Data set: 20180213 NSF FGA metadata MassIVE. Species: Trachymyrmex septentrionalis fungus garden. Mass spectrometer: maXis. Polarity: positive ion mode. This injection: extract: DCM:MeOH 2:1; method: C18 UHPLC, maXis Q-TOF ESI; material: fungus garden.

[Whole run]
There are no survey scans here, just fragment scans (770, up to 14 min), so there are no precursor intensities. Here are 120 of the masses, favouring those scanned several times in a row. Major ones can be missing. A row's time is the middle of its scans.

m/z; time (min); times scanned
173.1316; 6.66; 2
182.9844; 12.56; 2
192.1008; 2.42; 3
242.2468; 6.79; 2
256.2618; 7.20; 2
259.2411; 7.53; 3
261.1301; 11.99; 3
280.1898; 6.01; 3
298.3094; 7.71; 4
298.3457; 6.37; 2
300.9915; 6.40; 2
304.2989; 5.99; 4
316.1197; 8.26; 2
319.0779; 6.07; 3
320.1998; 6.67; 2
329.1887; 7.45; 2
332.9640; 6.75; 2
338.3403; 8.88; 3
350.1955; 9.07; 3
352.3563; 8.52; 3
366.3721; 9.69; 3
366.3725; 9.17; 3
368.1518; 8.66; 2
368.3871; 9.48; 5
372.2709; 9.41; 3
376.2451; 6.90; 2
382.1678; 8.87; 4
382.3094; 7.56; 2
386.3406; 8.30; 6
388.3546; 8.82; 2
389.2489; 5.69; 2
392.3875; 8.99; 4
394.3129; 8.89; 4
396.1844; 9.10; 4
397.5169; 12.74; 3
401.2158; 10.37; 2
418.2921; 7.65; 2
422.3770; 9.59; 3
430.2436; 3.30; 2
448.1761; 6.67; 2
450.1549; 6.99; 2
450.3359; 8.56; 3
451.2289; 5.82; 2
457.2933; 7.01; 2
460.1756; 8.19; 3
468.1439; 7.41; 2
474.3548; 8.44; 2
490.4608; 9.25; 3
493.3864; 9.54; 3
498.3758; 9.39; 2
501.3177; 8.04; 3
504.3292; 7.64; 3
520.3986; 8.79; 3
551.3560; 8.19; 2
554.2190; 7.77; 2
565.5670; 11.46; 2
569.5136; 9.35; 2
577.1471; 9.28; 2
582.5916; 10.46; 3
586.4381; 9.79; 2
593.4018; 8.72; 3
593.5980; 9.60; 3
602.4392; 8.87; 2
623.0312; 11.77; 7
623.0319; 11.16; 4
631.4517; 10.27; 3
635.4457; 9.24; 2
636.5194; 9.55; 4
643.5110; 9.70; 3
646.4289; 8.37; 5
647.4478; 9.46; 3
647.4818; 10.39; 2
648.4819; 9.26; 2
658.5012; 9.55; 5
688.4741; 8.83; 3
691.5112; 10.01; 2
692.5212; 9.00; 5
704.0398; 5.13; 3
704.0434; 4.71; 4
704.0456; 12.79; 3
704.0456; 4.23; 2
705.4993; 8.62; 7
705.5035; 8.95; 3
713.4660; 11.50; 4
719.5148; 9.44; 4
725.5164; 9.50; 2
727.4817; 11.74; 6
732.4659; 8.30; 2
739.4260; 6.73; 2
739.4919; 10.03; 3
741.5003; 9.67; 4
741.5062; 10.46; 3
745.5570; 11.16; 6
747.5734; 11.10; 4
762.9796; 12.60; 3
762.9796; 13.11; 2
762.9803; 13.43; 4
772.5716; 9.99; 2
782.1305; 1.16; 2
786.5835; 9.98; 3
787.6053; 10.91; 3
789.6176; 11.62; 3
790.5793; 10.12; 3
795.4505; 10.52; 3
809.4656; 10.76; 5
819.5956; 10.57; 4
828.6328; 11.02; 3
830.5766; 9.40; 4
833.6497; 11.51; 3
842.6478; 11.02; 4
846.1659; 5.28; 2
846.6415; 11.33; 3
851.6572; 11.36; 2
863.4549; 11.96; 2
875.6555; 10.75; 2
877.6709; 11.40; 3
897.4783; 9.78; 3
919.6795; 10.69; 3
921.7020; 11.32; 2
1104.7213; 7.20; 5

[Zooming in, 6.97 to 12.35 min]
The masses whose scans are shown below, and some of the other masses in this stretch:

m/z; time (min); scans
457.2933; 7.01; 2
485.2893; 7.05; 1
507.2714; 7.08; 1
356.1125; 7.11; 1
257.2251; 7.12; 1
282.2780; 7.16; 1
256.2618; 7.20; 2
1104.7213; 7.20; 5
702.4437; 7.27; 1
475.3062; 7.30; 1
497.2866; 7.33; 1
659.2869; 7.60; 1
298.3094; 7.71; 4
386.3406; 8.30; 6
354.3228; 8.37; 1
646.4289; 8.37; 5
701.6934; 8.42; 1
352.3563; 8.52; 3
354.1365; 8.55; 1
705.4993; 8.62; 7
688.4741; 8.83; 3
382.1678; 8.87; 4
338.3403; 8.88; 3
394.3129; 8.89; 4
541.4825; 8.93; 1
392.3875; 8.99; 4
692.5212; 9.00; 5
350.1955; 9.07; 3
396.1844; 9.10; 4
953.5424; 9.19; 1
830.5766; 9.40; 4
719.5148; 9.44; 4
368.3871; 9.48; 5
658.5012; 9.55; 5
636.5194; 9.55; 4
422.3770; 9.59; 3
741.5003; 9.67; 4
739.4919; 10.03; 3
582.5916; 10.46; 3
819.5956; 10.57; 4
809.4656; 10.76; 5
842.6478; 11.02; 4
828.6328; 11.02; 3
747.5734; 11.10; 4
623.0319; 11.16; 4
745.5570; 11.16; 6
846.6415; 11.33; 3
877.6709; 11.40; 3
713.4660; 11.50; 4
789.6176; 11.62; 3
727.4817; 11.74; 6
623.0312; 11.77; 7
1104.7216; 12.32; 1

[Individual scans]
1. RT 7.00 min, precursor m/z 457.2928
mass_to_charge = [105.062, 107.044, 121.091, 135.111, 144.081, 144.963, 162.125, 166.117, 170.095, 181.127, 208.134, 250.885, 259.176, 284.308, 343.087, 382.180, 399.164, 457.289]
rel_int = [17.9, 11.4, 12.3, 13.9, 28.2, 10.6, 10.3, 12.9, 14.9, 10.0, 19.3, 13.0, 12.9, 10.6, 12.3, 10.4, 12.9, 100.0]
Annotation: By mass alone: 144.081 C10H10N+, 135.111 C5H15N2O2+. Formula: undetermined. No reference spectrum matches.

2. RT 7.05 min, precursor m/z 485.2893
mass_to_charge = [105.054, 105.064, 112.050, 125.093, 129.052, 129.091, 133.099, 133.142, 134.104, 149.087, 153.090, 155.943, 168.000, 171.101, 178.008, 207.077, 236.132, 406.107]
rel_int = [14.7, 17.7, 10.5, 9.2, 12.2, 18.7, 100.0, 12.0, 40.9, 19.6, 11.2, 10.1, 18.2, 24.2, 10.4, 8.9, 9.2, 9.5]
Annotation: Ion formula C29H41O6+; adduct and structure open. A better scan would help confirm this. Some main peaks are unassigned, so the spectrum may be mixed.

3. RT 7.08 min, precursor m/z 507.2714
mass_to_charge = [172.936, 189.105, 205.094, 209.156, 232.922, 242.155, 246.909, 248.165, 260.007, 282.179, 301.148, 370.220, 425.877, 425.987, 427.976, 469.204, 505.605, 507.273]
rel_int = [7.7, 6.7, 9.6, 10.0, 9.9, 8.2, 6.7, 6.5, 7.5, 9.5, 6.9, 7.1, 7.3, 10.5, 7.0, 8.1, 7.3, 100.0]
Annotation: Best ion formula, uncertain: C29H40NaO6+. This ion alone may not settle the call.

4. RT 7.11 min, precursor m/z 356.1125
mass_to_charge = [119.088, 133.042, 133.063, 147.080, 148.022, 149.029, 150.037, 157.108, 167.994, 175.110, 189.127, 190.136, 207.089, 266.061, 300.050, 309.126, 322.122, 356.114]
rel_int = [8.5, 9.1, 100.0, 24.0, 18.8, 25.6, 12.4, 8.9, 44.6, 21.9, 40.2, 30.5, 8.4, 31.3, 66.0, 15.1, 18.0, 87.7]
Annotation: Mass differences fit C4H8 to 300.050. Formula: undetermined. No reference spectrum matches.

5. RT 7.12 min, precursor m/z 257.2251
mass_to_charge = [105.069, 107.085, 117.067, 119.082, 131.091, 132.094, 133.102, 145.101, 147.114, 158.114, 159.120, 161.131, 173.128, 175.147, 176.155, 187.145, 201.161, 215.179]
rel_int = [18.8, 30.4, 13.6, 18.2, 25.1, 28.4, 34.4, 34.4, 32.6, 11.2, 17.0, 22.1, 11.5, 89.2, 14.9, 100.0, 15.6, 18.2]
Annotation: Best ion formula, uncertain: C19H29+.
Annotated peaks:
- 105.069 C8H9+
- 107.085 C8H11+
- 133.102 C10H13+
- 145.101 C11H13+
- 161.131 C12H17+ loss of C7H12
- 175.147 C13H19+ loss of C6H10
- 215.179 C16H23+ loss of C3H6

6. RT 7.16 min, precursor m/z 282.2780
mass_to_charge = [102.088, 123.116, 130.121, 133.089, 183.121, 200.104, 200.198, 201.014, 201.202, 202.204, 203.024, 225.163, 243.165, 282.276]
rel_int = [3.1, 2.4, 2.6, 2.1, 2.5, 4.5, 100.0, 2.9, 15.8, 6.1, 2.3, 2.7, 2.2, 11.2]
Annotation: Best ion formula, uncertain: C18H36NO+. A better scan would help confirm this. Some main peaks are unassigned, so the spectrum may be mixed.

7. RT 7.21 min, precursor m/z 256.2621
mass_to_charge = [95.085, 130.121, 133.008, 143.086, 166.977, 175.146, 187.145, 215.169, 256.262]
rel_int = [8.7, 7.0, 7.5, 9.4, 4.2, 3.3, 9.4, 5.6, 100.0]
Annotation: Best ion formula, uncertain: C16H34NO+. A better scan would help confirm this.

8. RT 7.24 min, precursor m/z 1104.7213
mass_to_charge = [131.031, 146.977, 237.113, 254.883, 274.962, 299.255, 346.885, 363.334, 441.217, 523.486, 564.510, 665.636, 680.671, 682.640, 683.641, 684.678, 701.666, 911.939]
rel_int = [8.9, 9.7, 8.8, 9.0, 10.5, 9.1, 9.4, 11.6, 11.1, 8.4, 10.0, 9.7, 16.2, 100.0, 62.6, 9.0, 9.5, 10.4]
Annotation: Best ion formula, uncertain: C54H107NO19P+. A better scan would help confirm this.
Possible structures for C54H106NO19P [M+H]+ (probability):
- MIPC-D (C24), CCCCCCCCCCCCCCCCCCCCCC(O)C(O)C(=O)NC(COP(=O)(O)OC1C(O)C(O)C(O)C(O)C1OC1OC(CO)C(O)C(O)C1O)C(O)C(O)CCCCCCCCCCCCCC, p=0.23
- none of these, p=0.77
Annotated peaks:
- 237.113 C13H17O4+
- 299.255 C18H35O3+

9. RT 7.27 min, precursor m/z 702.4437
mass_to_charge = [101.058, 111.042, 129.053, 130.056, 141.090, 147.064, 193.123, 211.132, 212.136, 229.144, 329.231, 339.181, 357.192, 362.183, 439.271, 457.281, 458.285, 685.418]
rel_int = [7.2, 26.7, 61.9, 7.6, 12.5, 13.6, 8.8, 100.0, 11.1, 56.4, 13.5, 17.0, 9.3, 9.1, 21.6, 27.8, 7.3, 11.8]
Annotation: C36H64NO12+; most likely C36H60O12 as [M+NH4]+. No structure assigned.
Annotated peaks:
- 129.053 C6H9O3+
- 141.090 C8H13O2+
- 147.064 C6H11O4+
- 193.123 C12H17O2+
- 211.132 C12H19O3+
- 229.144 C12H21O4+
- 329.231 C18H33O5+
- 339.181 C18H27O6+
- 362.183 C16H28NO8+
- 439.271 C24H39O7+
- 457.281 C24H41O8+
- 685.418 C36H61O12+ loss of NH3

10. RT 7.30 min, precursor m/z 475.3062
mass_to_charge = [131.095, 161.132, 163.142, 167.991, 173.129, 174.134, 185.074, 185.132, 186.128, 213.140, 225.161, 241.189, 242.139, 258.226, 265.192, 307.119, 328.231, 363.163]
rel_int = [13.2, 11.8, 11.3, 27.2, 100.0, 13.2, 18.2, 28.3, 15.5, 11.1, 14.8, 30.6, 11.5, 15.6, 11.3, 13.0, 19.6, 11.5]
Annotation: Best ion formula, uncertain: C28H43O6+. This ion alone may not settle the call. Some main peaks are unassigned, so the spectrum may be mixed.

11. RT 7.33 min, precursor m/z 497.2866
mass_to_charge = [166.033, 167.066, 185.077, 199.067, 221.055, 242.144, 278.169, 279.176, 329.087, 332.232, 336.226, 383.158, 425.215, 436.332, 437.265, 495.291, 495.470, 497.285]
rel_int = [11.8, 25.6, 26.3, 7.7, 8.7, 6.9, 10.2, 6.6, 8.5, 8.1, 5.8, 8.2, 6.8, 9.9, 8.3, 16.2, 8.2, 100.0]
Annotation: Best ion formula, uncertain: C28H42NaO6+. This ion alone may not settle the call.

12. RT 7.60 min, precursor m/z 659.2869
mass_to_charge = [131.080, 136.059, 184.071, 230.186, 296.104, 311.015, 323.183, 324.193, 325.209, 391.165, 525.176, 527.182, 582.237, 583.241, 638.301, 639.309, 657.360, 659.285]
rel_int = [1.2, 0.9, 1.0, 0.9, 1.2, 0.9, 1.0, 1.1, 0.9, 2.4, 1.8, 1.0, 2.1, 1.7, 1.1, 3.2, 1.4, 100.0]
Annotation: By mass alone: 131.080 C5H11N2O2+. Formula: undetermined. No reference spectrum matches.

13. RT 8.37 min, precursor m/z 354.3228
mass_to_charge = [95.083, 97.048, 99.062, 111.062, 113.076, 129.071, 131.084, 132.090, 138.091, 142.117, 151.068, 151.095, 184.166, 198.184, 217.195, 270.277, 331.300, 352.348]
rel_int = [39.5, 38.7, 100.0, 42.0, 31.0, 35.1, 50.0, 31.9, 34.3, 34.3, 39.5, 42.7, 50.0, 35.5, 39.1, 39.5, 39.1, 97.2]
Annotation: By mass alone: 129.071 C10H9+. Formula: undetermined. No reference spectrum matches.

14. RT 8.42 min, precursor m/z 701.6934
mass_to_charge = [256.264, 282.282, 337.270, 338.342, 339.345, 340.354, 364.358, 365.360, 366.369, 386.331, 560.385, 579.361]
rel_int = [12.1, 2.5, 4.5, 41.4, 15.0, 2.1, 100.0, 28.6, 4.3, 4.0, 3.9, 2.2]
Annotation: Tentative formulas, best first: C46H89N2O2+ 0.22. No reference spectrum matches.

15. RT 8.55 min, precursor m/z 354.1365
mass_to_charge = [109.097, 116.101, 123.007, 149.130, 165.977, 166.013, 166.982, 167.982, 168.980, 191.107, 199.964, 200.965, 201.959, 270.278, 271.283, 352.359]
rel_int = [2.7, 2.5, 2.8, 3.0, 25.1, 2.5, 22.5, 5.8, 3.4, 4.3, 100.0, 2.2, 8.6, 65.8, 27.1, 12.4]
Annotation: Best ion formula, uncertain: C18H28NS3+. Some main peaks are unassigned, so the spectrum may be mixed.

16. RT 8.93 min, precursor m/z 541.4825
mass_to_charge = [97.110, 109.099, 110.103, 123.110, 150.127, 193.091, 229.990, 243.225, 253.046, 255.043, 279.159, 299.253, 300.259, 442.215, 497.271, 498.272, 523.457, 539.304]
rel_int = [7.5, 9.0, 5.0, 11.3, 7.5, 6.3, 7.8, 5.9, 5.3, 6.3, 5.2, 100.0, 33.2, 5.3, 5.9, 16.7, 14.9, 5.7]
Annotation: Ion formula C33H65O5+; adduct and structure open. Some main peaks are unassigned, so the spectrum may be mixed.

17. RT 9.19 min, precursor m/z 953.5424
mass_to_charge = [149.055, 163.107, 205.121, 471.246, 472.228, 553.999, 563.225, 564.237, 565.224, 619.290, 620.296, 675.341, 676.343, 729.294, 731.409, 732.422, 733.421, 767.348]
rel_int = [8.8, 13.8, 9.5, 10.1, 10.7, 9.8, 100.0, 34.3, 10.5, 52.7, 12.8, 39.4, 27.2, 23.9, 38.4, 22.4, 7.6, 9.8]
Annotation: By mass alone: 163.107 C6H15N2O3+. Formula: undetermined. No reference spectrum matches.

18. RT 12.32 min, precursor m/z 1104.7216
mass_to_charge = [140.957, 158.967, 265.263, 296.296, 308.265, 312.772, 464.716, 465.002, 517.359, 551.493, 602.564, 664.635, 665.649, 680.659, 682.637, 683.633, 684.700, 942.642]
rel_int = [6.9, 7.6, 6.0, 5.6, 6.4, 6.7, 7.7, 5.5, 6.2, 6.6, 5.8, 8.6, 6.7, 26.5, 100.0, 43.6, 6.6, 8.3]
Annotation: Best ion formula, uncertain: C54H107NO19P+. A better scan would help confirm this.
Possible structures for C54H106NO19P [M+H]+ (probability):
- MIPC-D (C24), CCCCCCCCCCCCCCCCCCCCCC(O)C(O)C(=O)NC(COP(=O)(O)OC1C(O)C(O)C(O)C(O)C1OC1OC(CO)C(O)C(O)C1O)C(O)C(O)CCCCCCCCCCCCCC, p=0.24
- none of these, p=0.76
Annotated peaks:
- 140.957 CH2O6P+
- 296.296 C19H38NO+
- 684.700 C47H90NO+

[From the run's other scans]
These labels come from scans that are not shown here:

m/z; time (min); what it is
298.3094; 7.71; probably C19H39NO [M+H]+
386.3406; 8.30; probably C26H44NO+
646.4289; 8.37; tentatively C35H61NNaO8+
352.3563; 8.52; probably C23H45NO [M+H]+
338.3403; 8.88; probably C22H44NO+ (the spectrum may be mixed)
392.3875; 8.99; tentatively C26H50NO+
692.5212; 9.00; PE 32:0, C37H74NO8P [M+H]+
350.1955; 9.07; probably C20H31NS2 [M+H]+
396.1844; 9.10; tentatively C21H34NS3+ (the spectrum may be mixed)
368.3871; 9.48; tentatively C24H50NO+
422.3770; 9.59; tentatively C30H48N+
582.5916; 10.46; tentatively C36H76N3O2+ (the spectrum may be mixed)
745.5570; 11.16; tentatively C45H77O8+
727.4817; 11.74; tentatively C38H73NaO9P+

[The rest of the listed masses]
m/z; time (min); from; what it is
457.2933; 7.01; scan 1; unassigned
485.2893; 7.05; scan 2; probably C29H41O6+ (the spectrum may be mixed)
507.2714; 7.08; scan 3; tentatively C29H40NaO6+
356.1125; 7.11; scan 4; unassigned
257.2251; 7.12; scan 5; tentatively C19H29+
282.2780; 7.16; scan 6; tentatively C18H36NO+ (the spectrum may be mixed)
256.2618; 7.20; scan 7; tentatively C16H34NO+
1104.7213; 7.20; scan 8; tentatively C54H107NO19P+
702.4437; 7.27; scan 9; probably C36H60O12 [M+NH4]+
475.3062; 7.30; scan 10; tentatively C28H43O6+ (the spectrum may be mixed)
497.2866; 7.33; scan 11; tentatively C28H42NaO6+
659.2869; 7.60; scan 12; unassigned
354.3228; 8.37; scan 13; unassigned
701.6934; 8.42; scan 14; unassigned
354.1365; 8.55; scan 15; tentatively C18H28NS3+ (the spectrum may be mixed)
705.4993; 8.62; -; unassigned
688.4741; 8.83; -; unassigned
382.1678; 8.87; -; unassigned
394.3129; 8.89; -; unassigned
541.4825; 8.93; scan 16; probably C33H65O5+ (the spectrum may be mixed)
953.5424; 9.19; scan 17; unassigned
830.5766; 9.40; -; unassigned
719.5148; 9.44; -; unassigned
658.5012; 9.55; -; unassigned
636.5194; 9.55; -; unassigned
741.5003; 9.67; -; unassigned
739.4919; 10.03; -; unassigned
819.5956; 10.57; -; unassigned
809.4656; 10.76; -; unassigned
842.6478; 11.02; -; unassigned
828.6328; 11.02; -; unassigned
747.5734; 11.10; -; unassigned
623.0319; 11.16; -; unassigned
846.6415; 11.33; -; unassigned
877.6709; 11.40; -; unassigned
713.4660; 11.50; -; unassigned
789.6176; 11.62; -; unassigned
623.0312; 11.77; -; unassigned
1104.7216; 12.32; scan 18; tentatively C54H107NO19P+